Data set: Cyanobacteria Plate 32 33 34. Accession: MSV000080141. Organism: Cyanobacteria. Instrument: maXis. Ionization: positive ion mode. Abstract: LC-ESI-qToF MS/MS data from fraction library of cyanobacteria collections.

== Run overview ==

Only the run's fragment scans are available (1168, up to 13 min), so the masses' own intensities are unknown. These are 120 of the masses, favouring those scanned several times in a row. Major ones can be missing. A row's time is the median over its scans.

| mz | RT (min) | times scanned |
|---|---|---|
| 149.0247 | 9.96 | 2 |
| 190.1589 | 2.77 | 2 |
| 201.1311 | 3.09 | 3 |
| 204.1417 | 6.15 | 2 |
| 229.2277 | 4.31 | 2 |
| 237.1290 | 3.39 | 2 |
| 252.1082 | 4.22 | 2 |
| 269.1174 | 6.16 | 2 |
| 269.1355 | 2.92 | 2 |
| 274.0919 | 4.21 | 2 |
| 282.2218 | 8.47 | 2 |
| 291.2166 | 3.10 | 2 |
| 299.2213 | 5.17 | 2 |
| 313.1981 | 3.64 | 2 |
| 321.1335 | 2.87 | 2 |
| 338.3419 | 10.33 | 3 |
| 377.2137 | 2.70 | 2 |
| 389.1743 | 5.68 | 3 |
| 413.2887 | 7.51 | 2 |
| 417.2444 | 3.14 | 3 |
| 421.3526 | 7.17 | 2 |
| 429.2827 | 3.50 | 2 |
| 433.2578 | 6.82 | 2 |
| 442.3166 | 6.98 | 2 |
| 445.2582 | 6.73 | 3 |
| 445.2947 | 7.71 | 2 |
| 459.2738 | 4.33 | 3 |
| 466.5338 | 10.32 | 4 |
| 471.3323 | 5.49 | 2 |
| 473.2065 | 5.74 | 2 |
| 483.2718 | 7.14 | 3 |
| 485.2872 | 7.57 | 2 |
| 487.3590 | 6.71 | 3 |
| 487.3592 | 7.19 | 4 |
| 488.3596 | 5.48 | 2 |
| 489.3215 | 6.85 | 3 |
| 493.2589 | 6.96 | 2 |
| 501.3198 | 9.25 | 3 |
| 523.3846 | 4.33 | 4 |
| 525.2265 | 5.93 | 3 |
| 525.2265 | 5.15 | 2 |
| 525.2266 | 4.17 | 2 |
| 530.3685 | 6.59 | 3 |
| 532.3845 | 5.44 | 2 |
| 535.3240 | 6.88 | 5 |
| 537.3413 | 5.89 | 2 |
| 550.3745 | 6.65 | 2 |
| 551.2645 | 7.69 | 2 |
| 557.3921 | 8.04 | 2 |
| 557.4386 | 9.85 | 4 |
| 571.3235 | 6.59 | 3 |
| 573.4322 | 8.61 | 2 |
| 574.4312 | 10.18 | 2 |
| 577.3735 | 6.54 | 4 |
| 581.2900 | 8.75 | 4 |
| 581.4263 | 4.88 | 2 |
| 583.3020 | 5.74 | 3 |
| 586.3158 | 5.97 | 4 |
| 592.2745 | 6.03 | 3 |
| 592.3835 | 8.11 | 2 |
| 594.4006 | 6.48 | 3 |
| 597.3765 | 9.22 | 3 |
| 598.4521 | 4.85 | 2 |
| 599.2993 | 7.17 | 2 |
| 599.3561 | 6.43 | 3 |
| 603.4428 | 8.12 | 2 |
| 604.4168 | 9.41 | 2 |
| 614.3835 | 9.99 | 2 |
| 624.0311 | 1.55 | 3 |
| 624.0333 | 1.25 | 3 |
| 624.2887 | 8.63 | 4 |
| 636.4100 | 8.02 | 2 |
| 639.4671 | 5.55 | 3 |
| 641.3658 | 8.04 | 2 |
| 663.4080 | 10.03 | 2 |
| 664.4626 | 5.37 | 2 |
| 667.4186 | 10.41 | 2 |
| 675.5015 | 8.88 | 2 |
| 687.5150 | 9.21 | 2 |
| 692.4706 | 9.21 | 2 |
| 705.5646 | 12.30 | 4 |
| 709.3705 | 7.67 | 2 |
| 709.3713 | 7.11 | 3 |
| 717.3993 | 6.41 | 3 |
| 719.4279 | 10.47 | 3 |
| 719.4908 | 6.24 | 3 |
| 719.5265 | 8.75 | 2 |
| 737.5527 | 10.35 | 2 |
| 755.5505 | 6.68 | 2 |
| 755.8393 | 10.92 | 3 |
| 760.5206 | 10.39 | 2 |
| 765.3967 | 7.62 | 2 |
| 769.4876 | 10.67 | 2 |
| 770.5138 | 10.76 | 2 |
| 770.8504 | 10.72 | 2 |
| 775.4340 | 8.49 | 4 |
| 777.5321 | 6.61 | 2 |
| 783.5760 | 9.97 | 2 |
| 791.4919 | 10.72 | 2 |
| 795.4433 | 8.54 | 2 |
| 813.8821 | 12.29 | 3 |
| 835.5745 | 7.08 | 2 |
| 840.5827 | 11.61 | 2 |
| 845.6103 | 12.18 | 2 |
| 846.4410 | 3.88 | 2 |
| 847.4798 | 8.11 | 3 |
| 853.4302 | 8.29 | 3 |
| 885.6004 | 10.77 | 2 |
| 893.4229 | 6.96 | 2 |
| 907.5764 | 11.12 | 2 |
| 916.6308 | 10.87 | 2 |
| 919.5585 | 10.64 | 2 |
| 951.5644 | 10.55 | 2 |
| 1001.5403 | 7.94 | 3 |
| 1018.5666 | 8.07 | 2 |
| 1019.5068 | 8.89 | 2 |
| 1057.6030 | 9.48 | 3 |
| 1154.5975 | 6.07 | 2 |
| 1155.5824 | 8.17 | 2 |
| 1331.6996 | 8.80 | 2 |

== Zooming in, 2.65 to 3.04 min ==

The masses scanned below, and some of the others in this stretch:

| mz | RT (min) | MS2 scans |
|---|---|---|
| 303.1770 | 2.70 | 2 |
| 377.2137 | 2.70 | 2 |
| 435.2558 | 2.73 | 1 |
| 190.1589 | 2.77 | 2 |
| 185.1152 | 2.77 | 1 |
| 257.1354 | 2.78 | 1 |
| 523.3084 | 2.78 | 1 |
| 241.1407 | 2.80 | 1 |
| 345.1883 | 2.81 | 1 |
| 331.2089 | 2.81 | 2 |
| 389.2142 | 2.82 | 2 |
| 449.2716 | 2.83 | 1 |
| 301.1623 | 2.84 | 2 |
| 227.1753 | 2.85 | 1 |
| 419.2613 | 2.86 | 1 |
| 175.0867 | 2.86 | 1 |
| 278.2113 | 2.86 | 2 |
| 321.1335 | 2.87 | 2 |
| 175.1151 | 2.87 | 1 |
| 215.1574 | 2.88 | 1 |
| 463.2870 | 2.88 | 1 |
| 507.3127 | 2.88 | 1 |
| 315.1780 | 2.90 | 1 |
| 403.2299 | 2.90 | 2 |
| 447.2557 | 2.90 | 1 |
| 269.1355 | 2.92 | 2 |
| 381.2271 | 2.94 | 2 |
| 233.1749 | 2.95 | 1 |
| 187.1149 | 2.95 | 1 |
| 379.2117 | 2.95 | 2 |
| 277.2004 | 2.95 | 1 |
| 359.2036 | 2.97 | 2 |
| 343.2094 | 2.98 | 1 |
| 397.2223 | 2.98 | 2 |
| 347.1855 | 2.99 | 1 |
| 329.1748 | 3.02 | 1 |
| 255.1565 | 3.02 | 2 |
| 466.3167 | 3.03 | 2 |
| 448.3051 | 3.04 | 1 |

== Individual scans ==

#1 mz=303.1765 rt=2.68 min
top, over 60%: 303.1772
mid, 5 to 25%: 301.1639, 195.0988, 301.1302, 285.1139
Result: Tentative composition C11H23N6O4+. This scan alone may not settle the call.

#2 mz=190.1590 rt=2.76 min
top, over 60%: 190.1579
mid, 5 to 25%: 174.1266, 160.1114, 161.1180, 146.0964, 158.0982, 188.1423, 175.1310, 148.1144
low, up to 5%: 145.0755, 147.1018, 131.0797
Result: Tentative composition C13H20N+. The call may need more than this one scan.

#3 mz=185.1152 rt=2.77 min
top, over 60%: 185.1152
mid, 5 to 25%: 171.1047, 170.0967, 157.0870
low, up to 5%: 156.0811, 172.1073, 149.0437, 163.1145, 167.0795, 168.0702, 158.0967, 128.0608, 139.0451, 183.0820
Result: Not annotated.

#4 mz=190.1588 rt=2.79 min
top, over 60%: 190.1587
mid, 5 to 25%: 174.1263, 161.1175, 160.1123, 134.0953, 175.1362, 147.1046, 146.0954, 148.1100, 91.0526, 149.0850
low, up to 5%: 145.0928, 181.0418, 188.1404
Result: Tentative composition C13H20N+. The call may need more than this one scan.

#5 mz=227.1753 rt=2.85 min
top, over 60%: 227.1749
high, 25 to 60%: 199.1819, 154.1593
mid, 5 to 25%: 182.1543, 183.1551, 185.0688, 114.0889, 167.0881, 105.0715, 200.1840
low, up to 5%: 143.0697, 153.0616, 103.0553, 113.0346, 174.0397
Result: Tentative composition C12H23N2O2+. The call may need more than this one scan.

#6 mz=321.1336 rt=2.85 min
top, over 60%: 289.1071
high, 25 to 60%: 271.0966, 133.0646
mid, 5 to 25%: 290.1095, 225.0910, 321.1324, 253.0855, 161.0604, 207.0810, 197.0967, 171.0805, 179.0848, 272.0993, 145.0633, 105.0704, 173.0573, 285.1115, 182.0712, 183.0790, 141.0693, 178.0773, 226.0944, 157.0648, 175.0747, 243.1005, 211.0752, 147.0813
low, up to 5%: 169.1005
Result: Likely formula C17H20O6 ([M+H]+, ion C17H21O6+).
Peaks: 105.0704: C8H9+ | 133.0646: C9H9O+ | 141.0693: C11H9+ | 147.0813: C10H11O+ | 157.0648: C11H9O+ | 161.0604: C10H9O2+ | 169.1005: C13H13+ | 171.0805: C12H11O+ | 175.0747: C11H11O2+ | 179.0848: C14H11+ | 197.0967: C14H13O+ | 207.0810: C15H11O+ | 211.0752: C14H11O2+ | 225.0910: C15H13O2+ | 243.1005: C15H15O3+ (loss of C2H6O3) | 253.0855: C16H13O3+ | 271.0966: C16H15O4+ | 285.1115: C17H17O4+ (loss of 2 H2O) | 289.1071: C16H17O5+ (loss of CH4O) | 321.1324: precursor

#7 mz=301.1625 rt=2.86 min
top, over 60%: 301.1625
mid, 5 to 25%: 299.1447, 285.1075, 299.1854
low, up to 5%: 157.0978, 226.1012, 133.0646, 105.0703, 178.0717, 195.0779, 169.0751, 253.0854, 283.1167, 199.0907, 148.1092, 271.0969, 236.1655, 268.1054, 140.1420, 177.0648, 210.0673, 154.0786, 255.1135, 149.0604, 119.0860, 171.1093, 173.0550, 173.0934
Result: By mass alone: 119.0860 C9H11+, 105.0703 C8H9+.

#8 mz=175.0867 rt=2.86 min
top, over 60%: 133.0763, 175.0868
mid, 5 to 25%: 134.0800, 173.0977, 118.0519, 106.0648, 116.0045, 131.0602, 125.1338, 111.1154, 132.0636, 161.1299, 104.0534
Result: Likely formula C10H10N2O ([M+H]+, ion C10H11N2O+).
Peaks: 106.0648: C7H8N+ (loss of C3H3NO) | 118.0519: C7H6N2+• | 131.0602: C8H7N2+ (loss of C2H4O) | 133.0763: C8H9N2+ (loss of C2H2O) | 175.0868: precursor

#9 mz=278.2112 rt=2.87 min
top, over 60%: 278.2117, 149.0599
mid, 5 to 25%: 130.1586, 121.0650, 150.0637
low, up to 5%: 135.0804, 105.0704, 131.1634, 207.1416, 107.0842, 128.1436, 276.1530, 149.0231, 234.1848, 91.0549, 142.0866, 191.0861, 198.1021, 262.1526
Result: Likely formula C17H27NO2 ([M+H]+, ion C17H28NO2+).
Peaks: 105.0704: C8H9+ | 121.0650: C8H9O+ | 130.1586: C8H20N+ | 149.0599: C9H9O2+ | 278.2117: precursor

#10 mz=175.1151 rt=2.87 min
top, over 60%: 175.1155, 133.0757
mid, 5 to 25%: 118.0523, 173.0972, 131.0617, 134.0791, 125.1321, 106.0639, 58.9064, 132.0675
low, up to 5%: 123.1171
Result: By mass alone: 125.1321 C9H17+.

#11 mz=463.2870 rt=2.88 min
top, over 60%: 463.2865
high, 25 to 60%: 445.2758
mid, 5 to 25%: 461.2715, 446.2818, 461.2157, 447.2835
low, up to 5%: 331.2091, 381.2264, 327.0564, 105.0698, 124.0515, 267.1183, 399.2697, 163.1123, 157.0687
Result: Mass differences fit H2O to 445.2758. By mass alone: 163.1123 C11H15O+, 105.0698 C8H9+. Formula candidates: C27H43O4S+, score 0.45.

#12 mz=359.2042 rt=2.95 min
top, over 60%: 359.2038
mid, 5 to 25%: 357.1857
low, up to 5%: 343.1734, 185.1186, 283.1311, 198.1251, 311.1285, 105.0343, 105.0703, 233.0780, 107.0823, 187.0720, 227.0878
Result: Tentative composition C14H27N6O5+. This scan alone may not settle the call.
Peaks: 105.0343: C7H5O+ | 105.0703: C8H9+ | 107.0823: C3H11N2O2+ | 227.0878: C7H11N6O3+ | 233.0780: C11H11N3O3+• | 343.1734: C13H23N6O5+ (loss of CH4) | 359.2038: precursor

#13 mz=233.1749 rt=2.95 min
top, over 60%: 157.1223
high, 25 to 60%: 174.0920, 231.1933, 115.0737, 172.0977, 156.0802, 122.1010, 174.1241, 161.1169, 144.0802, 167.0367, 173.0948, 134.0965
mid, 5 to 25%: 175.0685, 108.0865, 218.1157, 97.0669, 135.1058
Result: Tentative composition C12H25O4+.

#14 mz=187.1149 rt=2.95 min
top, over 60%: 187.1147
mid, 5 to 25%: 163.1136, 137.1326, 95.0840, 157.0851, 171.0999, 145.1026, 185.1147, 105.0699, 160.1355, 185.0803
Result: Likely formula C10H18OS ([M+H]+, ion C10H19OS+).

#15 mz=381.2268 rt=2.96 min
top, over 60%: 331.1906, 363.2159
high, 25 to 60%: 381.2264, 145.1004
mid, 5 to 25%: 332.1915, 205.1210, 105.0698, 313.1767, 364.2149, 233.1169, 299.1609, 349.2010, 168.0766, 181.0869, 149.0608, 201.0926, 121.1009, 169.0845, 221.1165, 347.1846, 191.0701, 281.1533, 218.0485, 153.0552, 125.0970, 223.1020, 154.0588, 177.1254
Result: Likely formula C21H32O6 ([M+H]+, ion C21H33O6+).
Peaks: 105.0698: C8H9+ | 121.1009: C9H13+ | 125.0970: C8H13O+ | 145.1004: C11H13+ | 153.0552: C8H9O3+ | 181.0869: C10H13O3+ | 191.0701: C11H11O3+ | 205.1210: C13H17O2+ | 221.1165: C13H17O3+ | 233.1169: C14H17O3+ | 281.1533: C19H21O2+ | 331.1906: C20H27O4+ | 347.1846: C20H27O5+ | 349.2010: C20H29O5+ (loss of CH4O) | 363.2159: C21H31O5+ (loss of H2O) | 381.2264: precursor

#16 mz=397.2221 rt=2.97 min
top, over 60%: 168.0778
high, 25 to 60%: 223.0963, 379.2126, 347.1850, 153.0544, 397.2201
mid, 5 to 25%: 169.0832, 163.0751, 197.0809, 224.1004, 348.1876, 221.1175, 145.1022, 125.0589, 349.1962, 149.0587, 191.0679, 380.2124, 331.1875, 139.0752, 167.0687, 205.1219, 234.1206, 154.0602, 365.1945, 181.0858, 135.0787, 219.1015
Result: Likely formula C21H32O7 ([M+H]+, ion C21H33O7+).
Peaks: 125.0589: C7H9O2+ | 139.0752: C8H11O2+ | 145.1022: C11H13+ | 149.0587: C9H9O2+ | 153.0544: C8H9O3+ | 163.0751: C10H11O2+ | 168.0778: C9H12O3+• | 181.0858: C10H13O3+ | 197.0809: C10H13O4+ | 205.1219: C13H17O2+ | 219.1015: C13H15O3+ | 221.1175: C13H17O3+ | 223.0963: C12H15O4+ | 347.1850: C20H27O5+ | 365.1945: C20H29O6+ (loss of CH4O) | 379.2126: C21H31O6+ (loss of H2O) | 397.2201: precursor

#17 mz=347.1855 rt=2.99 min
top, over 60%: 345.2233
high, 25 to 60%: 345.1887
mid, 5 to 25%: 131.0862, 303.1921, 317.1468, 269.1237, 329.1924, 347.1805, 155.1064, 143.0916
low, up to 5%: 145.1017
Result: Tentative composition C20H27O5+. This scan alone may not settle the call. Much of the strong signal is not assigned to this ion.

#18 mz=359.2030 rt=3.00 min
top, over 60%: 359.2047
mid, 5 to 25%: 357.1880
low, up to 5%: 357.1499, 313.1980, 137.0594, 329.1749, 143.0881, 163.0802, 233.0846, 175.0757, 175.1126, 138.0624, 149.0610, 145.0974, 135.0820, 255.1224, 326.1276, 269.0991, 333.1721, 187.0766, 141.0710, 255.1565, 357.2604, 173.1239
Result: Ion formula C14H27N6O5+; adduct and structure open. This scan alone may not settle the call.

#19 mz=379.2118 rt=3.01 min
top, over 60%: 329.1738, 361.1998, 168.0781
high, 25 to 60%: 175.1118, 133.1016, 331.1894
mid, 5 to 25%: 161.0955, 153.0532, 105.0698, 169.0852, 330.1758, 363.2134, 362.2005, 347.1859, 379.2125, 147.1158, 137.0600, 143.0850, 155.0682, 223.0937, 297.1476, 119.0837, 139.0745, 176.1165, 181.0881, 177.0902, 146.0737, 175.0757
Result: Appears at about the same time as scan 16, and the two masses fit one molecule, C21H32O7, as [M+H]+ there and [M+H-H2O]+ here. The ion is then C21H31O6+.
Peaks: 105.0698: C8H9+ | 133.1016: C10H13+ | 137.0600: C8H9O2+ | 139.0745: C8H11O2+ | 143.0850: C11H11+ | 147.1158: C11H15+ | 161.0955: C11H13O+ | 168.0781: C9H12O3+• | 169.0852: C9H13O3+ | 175.0757: C11H11O2+ | 175.1118: C12H15O+ | 177.0902: C11H13O2+ | 297.1476: C19H21O3+ | 329.1738: C20H25O4+ | 331.1894: C20H27O4+ (loss of CH4O2) | 347.1859: C20H27O5+ (loss of CH4O) | 361.1998: C21H29O5+ (loss of H2O) | 379.2125: precursor

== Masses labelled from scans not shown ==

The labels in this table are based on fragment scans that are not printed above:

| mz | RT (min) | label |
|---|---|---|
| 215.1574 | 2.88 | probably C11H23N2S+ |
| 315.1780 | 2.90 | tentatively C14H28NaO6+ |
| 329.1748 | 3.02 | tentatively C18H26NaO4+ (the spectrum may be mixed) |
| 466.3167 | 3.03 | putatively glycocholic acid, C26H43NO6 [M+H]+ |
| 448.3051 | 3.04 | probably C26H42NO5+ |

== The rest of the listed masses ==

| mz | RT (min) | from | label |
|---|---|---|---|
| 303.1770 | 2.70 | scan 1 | tentatively C11H23N6O4+ |
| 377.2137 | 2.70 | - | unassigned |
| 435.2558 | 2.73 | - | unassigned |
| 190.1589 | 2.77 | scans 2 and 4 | tentatively C13H20N+ |
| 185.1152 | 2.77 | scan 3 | unassigned |
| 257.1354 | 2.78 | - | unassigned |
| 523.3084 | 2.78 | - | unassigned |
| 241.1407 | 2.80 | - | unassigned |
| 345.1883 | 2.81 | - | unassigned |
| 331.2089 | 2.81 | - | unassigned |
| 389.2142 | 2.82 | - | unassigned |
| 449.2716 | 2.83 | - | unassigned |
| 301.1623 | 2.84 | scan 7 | unassigned |
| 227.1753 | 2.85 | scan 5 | tentatively C12H23N2O2+ |
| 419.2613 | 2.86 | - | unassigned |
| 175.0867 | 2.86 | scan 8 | probably C10H10N2O [M+H]+ |
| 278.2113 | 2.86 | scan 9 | probably C17H27NO2 [M+H]+ |
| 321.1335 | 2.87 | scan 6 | probably C17H20O6 [M+H]+ |
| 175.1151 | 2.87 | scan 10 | unassigned |
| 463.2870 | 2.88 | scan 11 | unassigned |
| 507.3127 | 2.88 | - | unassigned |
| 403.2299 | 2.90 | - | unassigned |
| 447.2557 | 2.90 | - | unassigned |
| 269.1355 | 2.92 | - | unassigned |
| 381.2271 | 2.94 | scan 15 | probably C21H32O6 [M+H]+ |
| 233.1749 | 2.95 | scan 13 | tentatively C12H25O4+ |
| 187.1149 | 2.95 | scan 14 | probably C10H18OS [M+H]+ |
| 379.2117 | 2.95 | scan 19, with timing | probably [M+H-H2O]+ of the molecule that gives 397.2223 (C21H32O7) |
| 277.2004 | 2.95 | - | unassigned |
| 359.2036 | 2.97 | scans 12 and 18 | tentatively C14H27N6O5+ |
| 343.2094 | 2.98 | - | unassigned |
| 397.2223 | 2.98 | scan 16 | probably C21H32O7 [M+H]+ |
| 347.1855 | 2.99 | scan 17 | tentatively C20H27O5+ (the spectrum may be mixed) |
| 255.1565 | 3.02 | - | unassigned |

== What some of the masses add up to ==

- At 2.98 min, 2 masses probably come from one molecule, C21H32O7: 397.2223 [M+H]+ and 379.2117 [M+H-H2O]+.